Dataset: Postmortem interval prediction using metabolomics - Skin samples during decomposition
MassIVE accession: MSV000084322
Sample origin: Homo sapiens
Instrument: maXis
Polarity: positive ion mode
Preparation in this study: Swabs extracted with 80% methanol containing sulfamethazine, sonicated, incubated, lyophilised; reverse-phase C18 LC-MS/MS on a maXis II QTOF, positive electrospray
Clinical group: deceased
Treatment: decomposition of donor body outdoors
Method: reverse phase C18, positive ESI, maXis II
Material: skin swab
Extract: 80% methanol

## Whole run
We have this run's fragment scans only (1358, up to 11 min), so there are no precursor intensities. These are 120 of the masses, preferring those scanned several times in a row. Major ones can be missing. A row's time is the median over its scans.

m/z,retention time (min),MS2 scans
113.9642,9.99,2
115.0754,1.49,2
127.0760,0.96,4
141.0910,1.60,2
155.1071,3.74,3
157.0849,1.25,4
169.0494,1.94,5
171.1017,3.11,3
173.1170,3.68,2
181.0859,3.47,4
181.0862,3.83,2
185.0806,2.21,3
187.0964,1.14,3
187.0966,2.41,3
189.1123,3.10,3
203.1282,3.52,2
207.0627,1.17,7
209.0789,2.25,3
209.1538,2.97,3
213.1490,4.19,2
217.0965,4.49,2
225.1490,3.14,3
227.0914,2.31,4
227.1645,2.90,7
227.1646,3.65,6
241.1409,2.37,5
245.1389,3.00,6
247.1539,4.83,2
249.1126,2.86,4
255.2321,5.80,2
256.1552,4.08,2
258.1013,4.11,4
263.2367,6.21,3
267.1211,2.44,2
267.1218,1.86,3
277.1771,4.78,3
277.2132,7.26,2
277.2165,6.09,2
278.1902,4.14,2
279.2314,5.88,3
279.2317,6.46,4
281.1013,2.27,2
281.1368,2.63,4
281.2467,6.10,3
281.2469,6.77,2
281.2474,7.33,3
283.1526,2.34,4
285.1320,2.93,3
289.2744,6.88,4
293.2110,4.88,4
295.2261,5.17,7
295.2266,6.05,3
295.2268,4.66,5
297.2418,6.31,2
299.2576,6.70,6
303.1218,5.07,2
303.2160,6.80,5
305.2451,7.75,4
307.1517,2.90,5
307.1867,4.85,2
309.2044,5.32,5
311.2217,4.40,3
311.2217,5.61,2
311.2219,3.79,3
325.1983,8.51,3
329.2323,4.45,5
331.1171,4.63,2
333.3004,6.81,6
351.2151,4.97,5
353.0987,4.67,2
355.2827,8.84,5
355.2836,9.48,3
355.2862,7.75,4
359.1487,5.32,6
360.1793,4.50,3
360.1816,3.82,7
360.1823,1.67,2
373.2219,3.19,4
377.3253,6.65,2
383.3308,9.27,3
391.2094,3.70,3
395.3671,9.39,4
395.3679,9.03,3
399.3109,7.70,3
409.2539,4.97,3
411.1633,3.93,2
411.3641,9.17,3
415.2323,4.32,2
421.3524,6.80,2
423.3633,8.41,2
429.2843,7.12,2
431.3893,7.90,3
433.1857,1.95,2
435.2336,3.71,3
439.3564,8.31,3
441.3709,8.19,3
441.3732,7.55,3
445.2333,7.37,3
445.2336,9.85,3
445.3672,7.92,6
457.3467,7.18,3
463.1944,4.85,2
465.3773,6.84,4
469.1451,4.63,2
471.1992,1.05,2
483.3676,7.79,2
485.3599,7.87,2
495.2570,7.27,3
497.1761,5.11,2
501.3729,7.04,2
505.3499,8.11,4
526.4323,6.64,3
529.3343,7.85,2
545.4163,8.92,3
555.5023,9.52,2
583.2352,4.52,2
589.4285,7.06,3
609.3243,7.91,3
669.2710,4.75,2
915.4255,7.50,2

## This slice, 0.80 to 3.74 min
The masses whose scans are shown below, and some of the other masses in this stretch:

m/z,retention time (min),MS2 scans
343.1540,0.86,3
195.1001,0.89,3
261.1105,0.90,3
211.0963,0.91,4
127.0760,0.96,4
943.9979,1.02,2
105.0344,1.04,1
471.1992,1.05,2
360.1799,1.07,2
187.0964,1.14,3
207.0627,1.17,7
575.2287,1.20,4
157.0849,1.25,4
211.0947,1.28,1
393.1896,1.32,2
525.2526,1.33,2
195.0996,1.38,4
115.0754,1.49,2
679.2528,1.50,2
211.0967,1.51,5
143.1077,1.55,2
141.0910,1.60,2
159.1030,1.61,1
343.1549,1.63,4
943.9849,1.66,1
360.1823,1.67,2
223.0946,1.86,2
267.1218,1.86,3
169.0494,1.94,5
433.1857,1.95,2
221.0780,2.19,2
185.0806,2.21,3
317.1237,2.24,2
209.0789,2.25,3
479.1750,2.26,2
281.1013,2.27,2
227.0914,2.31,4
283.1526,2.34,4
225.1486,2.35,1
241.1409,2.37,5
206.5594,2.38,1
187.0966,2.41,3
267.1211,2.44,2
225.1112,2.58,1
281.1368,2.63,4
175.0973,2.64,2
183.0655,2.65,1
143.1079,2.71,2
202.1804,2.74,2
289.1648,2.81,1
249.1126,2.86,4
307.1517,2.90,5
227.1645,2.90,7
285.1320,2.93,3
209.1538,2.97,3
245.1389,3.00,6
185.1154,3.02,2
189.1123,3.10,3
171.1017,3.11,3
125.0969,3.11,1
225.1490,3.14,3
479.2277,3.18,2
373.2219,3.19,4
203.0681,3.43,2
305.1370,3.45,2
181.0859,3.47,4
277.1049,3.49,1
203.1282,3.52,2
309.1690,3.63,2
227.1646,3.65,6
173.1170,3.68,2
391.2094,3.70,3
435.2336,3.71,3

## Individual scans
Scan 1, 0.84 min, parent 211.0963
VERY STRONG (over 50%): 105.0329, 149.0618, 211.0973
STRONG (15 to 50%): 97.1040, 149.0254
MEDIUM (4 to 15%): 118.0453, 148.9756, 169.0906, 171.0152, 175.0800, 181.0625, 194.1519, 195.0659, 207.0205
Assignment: Ion formula probably C11H15O4+. Some main peaks are unassigned, so the spectrum may be mixed.

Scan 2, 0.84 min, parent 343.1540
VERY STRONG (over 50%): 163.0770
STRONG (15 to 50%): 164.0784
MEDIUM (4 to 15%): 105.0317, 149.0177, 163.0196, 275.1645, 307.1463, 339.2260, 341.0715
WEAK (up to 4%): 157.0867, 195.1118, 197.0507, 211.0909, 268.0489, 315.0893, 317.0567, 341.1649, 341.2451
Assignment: Likely Di(propylene glycol) dibenzoate, CC(COCC(C)OC(=O)c1ccccc1)OC(=O)c1ccccc1 (C20H22O5, [M+H]+). A better scan would help confirm this.
Ranked candidates for C20H22O5 [M+H]+:
- 76% Di(propylene glycol) dibenzoate, CC(COCC(C)OC(=O)c1ccccc1)OC(=O)c1ccccc1
- 24% something else
Annotated peaks:
- 163.0770 C10H11O2+ (*CC(C)OC(=O)c1ccccc1)

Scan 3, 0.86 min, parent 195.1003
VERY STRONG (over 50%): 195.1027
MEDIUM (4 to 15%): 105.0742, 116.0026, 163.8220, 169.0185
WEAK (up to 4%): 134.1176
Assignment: Composition C11H15O3+; not identified further. A better scan would help confirm this.

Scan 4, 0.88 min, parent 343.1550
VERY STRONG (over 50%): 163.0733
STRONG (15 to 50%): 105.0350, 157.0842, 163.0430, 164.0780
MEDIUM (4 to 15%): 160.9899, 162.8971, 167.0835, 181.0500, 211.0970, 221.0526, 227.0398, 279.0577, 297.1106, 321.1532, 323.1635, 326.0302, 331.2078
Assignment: Ion formula probably C20H23O5+. Some main peaks are unassigned, so the spectrum may be mixed.

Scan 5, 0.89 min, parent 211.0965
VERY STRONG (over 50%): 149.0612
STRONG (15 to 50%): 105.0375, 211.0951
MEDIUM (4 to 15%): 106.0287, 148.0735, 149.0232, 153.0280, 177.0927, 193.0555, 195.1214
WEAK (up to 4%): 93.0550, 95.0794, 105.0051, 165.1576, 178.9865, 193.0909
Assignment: Likely 2-(2-Hydroxyethoxy)ethyl benzoate, O=C(OCCOCCO)c1ccccc1 (C11H14O4, [M+H]+). Likely class: Benzene and substituted derivatives. A better scan would help confirm this.
Ranked candidates for C11H14O4 [M+H]+:
- 74% 2-(2-Hydroxyethoxy)ethyl benzoate, O=C(OCCOCCO)c1ccccc1
- 26% something else
Annotated peaks:
- 149.0232 C8H5O3+
- 149.0612 C9H9O2+ (*CCOC(=O)c1ccccc1)
- 211.0951 C11H15O4+ precursor

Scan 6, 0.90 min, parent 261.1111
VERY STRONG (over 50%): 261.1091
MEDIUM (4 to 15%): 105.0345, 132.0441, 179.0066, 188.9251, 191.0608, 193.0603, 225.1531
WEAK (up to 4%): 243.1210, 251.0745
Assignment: Ion formula probably C15H17O4+. A better scan would help confirm this.

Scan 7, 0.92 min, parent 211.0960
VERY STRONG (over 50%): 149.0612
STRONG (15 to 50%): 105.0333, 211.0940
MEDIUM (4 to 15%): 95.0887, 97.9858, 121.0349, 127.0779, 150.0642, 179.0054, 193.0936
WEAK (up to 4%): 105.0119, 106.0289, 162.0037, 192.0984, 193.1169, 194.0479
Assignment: Likely 2-(2-Hydroxyethoxy)ethyl benzoate, O=C(OCCOCCO)c1ccccc1 (C11H14O4, [M+H]+). Likely class: Benzene and substituted derivatives. A better scan would help confirm this.
Ranked candidates for C11H14O4 [M+H]+:
- 74% 2-(2-Hydroxyethoxy)ethyl benzoate, O=C(OCCOCCO)c1ccccc1
- 26% something else
Annotated peaks:
- 105.0333 C7H5O+ benzoyl
- 149.0612 C9H9O2+ (*CCOC(=O)c1ccccc1)

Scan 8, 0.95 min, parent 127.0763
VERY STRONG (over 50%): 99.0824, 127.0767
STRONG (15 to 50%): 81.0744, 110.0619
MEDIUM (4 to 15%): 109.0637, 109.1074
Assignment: Composition C7H11O2+; not identified further. A better scan would help confirm this.

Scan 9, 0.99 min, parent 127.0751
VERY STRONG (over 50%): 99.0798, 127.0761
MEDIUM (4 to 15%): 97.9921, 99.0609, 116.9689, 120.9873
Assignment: Ion C7H11O2+, likely [M+H]+ of C7H10O2; structure open.
Ranked candidates for C7H10O2 [M+H]+:
- 14% CC1CC(C)C(=O)C1=O
- 4% hexa-1,3-dienyl formate, CCC=CC=COC=O
- 82% something else
Annotated peaks:
- 99.0798 C6H11O+ loss of CO
- 127.0761 C7H11O2+ precursor

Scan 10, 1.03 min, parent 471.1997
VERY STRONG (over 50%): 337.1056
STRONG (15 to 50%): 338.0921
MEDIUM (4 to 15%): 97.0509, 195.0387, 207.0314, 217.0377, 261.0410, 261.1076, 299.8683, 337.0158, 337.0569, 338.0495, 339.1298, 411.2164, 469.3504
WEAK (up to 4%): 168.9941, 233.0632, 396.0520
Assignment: Ion C24H32NaO8+, likely [M+Na]+ of C24H32O8; structure open. A better scan would help confirm this.
Annotated peaks:
- 261.0410 C13H9O6+
- 261.1076 C13H18NaO4+
- 337.1056 C18H18NaO5+

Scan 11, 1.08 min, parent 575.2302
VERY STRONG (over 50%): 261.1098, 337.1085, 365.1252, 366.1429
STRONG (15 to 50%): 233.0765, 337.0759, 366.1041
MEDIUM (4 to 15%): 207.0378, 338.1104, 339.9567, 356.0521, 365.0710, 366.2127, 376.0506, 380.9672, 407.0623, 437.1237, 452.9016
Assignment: Ion formula probably C31H36NaO9+. A better scan would help confirm this.
Annotated peaks:
- 233.0765 C11H14NaO4+
- 365.1252 C18H21O8+

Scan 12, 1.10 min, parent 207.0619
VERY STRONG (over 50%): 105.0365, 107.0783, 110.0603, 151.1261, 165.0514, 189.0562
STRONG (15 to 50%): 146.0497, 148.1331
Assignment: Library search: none. No confident formula. Precursor loses C2H2O to 165.0514.

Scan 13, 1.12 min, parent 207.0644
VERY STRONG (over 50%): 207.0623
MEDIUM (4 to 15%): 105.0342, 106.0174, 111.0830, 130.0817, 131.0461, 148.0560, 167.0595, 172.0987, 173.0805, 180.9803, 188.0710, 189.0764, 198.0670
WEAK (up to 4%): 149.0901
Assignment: Ion formula probably C9H12NaO4+. A better scan would help confirm this.

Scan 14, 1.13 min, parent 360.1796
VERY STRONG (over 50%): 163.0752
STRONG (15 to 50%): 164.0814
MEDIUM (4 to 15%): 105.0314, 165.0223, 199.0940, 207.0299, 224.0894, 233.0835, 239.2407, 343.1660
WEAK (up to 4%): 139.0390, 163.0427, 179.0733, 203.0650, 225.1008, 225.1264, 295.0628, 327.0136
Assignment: [M+NH4]+ of C20H22O5; best candidate, uncertain: Di(propylene glycol) dibenzoate, CC(COCC(C)OC(=O)c1ccccc1)OC(=O)c1ccccc1. Likely class: Benzene and substituted derivatives.
Ranked candidates for C20H22O5 [M+NH4]+:
- 57% Di(propylene glycol) dibenzoate, CC(COCC(C)OC(=O)c1ccccc1)OC(=O)c1ccccc1
- 12% 2-(2-benzoyloxypropoxy)propyl benzoate, CC(COC(=O)c1ccccc1)OCC(C)OC(=O)c1ccccc1
- 6% 2-(1-benzoyloxypropan-2-yloxy)propyl benzoate, CC(COC(=O)c1ccccc1)OC(C)COC(=O)c1ccccc1
- 4% 3-(3-benzoyloxypropoxy)propyl benzoate, O=C(OCCCOCCCOC(=O)c1ccccc1)c1ccccc1
- 21% something else
Annotated peaks:
- 163.0752 C10H11O2+
- 207.0299 C10H7O5+
- 224.0894 C11H14NO4+
- 233.0835 C13H13O4+

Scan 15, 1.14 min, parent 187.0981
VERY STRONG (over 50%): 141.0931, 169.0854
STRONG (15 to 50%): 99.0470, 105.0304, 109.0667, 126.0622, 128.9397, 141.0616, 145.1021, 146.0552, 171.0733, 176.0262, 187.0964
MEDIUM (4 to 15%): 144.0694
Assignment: Ion formula probably C9H15O4+. A better scan would help confirm this.

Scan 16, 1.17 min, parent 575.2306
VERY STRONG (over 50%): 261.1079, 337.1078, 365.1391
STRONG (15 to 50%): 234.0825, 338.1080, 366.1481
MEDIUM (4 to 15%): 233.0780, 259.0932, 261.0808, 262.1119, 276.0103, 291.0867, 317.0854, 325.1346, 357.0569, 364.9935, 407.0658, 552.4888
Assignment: Ion formula probably C31H36NaO9+. A better scan would help confirm this.
Annotated peaks:
- 233.0780 C11H14NaO4+
- 259.0932 C13H16NaO4+
- 261.1079 C13H18NaO4+

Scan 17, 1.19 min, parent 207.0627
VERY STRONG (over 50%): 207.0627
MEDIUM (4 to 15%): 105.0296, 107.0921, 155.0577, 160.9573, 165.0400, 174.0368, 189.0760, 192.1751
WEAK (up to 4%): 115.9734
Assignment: Ion formula probably C9H12NaO4+. A better scan would help confirm this.

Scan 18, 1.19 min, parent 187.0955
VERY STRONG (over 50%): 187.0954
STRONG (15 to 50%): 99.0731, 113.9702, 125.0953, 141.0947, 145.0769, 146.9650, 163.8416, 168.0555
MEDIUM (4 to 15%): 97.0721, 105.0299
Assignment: Ion formula probably C9H15O4+. A better scan would help confirm this. Some main peaks are unassigned, so the spectrum may be mixed.

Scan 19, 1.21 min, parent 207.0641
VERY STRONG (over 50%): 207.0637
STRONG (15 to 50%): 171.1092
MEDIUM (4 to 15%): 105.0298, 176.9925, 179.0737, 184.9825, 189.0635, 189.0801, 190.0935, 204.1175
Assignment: Ion formula probably C9H12NaO4+. A better scan would help confirm this.

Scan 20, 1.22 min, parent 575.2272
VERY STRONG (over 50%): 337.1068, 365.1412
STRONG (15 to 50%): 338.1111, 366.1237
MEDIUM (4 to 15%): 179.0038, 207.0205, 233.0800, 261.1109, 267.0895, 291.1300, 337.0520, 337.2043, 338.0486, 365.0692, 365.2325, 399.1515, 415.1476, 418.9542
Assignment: Ion C31H36NaO9+, likely [M+Na]+ of C31H36O9; structure open. A better scan would help confirm this.
Annotated peaks:
- 267.0895 C13H15O6+
- 337.2043 C19H29O5+
- 365.0692 C20H13O7+
- 365.1412 C22H21O5+
- 415.1476 C24H24NaO5+

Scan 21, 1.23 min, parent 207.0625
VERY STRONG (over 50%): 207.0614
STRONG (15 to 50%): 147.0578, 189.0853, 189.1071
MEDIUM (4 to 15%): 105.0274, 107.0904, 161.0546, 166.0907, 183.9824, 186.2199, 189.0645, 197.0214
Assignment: Ion formula probably C9H12NaO4+. A better scan would help confirm this.

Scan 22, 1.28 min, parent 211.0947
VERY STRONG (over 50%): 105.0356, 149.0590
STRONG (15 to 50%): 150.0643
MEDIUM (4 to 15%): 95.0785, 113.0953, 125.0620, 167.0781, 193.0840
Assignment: Likely 2-(2-Hydroxyethoxy)ethyl benzoate, O=C(OCCOCCO)c1ccccc1 (C11H14O4, [M+H]+). Likely class: Benzene and substituted derivatives. A better scan would help confirm this.
Ranked candidates for C11H14O4 [M+H]+:
- 76% 2-(2-Hydroxyethoxy)ethyl benzoate, O=C(OCCOCCO)c1ccccc1
- 24% something else
Annotated peaks:
- 113.0953 C7H13O+ loss of C4H2O3
- 149.0590 C9H9O2+ (*CCOC(=O)c1ccccc1)
- 193.0840 C11H13O3+ loss of H2O

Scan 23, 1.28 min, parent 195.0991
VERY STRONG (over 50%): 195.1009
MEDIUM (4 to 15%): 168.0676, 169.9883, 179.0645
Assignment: Ion formula probably C9H16NaO3+. A better scan would help confirm this.

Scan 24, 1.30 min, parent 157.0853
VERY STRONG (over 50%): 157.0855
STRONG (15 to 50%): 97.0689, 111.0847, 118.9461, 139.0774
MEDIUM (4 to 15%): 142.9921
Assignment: Ion C8H13O3+, likely [M+H]+ of C8H12O3; structure open.

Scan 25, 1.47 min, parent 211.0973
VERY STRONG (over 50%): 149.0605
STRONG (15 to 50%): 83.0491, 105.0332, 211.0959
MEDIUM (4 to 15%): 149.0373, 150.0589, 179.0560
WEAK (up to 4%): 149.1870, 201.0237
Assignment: Likely 2-(2-Hydroxyethoxy)ethyl benzoate, O=C(OCCOCCO)c1ccccc1 (C11H14O4, [M+H]+). Likely class: Benzene and substituted derivatives.
Ranked candidates for C11H14O4 [M+H]+:
- 74% 2-(2-Hydroxyethoxy)ethyl benzoate, O=C(OCCOCCO)c1ccccc1
- 26% something else
Annotated peaks:
- 83.0491 C5H7O+
- 105.0332 C7H5O+ benzoyl
- 149.0605 C9H9O2+ (*CCOC(=O)c1ccccc1)
- 211.0959 C11H15O4+ precursor

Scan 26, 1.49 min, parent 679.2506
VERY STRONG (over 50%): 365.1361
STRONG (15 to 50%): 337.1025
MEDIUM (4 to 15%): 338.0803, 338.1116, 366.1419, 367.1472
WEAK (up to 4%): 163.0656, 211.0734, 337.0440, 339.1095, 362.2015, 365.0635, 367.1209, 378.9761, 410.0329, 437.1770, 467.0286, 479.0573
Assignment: Ion formula probably C35H35N8O5S+. A better scan would help confirm this.
Ranked candidates for C35H34N8O5S [M+H]+:
- 17% [C-]#[N+]C(=Cc1cc2c(s1)-c1ccc(N(C)CCOC(=O)NCc3ccc(COc4nc(N)nc5nc[nH]c45)cc3)cc1C2(C)C)C(=O)OC
- 8% COC(=O)C(C#N)=Cc1cc2c(s1)-c1ccc(N(C)CCOC(=O)NCc3ccc(COc4nc(N)nc5nc[nH]c45)cc3)cc1C2(C)C
- 75% something else

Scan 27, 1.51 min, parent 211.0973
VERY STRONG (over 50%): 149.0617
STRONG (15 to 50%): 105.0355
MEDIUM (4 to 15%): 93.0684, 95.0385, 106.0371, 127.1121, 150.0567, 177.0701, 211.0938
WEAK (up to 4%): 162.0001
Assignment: Composition C11H15O4+; not identified further. A better scan would help confirm this. Some main peaks are unassigned, so the spectrum may be mixed.

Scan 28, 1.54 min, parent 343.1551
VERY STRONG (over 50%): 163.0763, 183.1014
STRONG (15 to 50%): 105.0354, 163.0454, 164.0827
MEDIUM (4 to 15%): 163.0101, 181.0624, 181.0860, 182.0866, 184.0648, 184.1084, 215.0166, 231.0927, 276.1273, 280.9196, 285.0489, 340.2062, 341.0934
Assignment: [M+H]+ of C20H22O5; best candidate, uncertain: Di(propylene glycol) dibenzoate, CC(COCC(C)OC(=O)c1ccccc1)OC(=O)c1ccccc1. Likely class: Benzene and substituted derivatives.
Ranked candidates for C20H22O5 [M+H]+:
- 55% Di(propylene glycol) dibenzoate, CC(COCC(C)OC(=O)c1ccccc1)OC(=O)c1ccccc1
- 20% 2-(2-benzoyloxypropoxy)propyl benzoate, CC(COC(=O)c1ccccc1)OCC(C)OC(=O)c1ccccc1
- 6% 3-(3-benzoyloxypropoxy)propyl benzoate, O=C(OCCCOCCCOC(=O)c1ccccc1)c1ccccc1
- 6% 2-(1-benzoyloxypropan-2-yloxy)propyl benzoate, CC(COC(=O)c1ccccc1)OC(C)COC(=O)c1ccccc1
- 13% something else
Annotated peaks:
- 163.0763 C10H11O2+
- 181.0860 C10H13O3+
- 183.1014 C10H15O3+

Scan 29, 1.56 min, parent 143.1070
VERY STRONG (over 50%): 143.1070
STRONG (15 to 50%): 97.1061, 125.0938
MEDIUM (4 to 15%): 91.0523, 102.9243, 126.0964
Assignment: Ion C8H15O2+, likely [M+H]+ of C8H14O2; structure open.

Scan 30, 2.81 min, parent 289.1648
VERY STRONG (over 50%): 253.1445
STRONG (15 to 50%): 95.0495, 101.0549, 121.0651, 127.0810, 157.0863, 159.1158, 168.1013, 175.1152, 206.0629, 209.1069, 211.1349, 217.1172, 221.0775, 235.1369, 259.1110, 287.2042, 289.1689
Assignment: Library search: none. No confident formula. Precursor loses 2 H2O to 253.1445.

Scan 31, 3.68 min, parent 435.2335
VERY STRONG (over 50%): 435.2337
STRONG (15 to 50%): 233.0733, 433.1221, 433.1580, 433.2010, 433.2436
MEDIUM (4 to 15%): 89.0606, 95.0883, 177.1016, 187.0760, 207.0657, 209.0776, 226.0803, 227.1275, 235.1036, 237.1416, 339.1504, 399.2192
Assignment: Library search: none. No confident formula. Low-mass fragments fit 89.0606 C4H9O2+. Commonly read as 89.0606 (polyethylene glycol unit), though other structures fit.

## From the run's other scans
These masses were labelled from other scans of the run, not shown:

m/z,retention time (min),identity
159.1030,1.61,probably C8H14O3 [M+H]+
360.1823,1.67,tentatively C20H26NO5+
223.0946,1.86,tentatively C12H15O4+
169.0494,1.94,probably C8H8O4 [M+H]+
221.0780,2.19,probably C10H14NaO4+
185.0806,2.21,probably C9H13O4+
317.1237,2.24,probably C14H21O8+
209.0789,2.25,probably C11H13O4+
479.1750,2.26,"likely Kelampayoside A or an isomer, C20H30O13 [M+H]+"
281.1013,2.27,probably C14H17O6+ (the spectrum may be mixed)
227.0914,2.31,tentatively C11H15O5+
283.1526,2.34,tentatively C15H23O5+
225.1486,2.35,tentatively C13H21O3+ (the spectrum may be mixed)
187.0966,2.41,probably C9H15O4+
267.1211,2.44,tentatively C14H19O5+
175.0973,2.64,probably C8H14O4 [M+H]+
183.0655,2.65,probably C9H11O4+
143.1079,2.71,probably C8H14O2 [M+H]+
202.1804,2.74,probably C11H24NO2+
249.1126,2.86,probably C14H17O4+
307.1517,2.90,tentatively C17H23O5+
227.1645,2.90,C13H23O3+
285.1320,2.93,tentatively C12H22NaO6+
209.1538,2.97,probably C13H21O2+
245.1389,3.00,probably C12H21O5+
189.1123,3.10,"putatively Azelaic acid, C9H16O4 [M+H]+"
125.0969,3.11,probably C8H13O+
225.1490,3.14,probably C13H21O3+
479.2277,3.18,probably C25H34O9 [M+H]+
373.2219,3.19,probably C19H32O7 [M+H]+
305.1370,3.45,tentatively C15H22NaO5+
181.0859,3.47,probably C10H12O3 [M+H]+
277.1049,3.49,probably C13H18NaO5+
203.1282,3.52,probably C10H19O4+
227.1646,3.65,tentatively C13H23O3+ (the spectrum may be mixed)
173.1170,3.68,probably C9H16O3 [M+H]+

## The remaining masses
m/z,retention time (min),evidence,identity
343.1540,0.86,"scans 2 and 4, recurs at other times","likely Di(propylene glycol) dibenzoate, C20H22O5 [M+H]+, usually a lab contaminant (perhaps background, or a peak's tail)"
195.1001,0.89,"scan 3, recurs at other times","probably C11H15O3+ (perhaps background, or a peak's tail)"
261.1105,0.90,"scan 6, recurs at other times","tentatively C15H17O4+ (perhaps background, or a peak's tail)"
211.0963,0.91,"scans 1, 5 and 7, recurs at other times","likely 2-(2-Hydroxyethoxy)ethyl benzoate, C11H14O4 [M+H]+, usually a lab contaminant (perhaps background, or a peak's tail)"
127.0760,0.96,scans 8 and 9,probably C7H10O2 [M+H]+
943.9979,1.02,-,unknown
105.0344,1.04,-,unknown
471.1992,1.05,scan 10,probably C24H32O8 [M+Na]+
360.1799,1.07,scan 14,"tentatively Di(propylene glycol) dibenzoate, C20H22O5 [M+NH4]+, usually a lab contaminant"
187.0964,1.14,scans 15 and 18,tentatively C9H15O4+
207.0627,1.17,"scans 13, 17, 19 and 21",tentatively C9H12NaO4+
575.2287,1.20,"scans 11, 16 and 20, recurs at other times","probably C31H36O9 [M+Na]+ (perhaps background, or a peak's tail)"
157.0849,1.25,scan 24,probably C8H12O3 [M+H]+
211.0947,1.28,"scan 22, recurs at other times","likely 2-(2-Hydroxyethoxy)ethyl benzoate, C11H14O4 [M+H]+, usually a lab contaminant (perhaps background, or a peak's tail)"
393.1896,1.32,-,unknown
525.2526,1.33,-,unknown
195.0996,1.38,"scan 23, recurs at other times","tentatively C9H16NaO3+ (perhaps background, or a peak's tail)"
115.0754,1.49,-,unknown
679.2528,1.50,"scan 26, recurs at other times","tentatively C35H35N8O5S+ (perhaps background, or a peak's tail)"
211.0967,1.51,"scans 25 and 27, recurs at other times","likely 2-(2-Hydroxyethoxy)ethyl benzoate, C11H14O4 [M+H]+, usually a lab contaminant (perhaps background, or a peak's tail)"
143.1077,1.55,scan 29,probably C8H14O2 [M+H]+
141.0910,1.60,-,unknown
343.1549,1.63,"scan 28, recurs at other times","tentatively Di(propylene glycol) dibenzoate, C20H22O5 [M+H]+, usually a lab contaminant (perhaps background, or a peak's tail)"
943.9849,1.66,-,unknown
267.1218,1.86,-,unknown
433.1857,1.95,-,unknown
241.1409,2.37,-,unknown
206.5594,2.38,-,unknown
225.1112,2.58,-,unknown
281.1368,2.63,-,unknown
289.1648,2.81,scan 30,unknown
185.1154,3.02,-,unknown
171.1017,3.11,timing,probably [M+H-H2O]+ of the molecule that gives 189.1123 (putatively Azelaic acid)
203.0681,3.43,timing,probably [M+Na]+ of the molecule that gives 181.0859 (C10H12O3)
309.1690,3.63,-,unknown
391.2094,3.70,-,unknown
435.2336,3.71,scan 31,unknown

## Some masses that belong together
- At 3.10 min, 2 masses probably come from one molecule, putatively Azelaic acid (C9H16O4): 189.1123 [M+H]+ and 171.1017 [M+H-H2O]+.
- At 3.47 min, 2 masses probably come from one molecule, C10H12O3: 181.0859 [M+H]+ and 203.0681 [M+Na]+.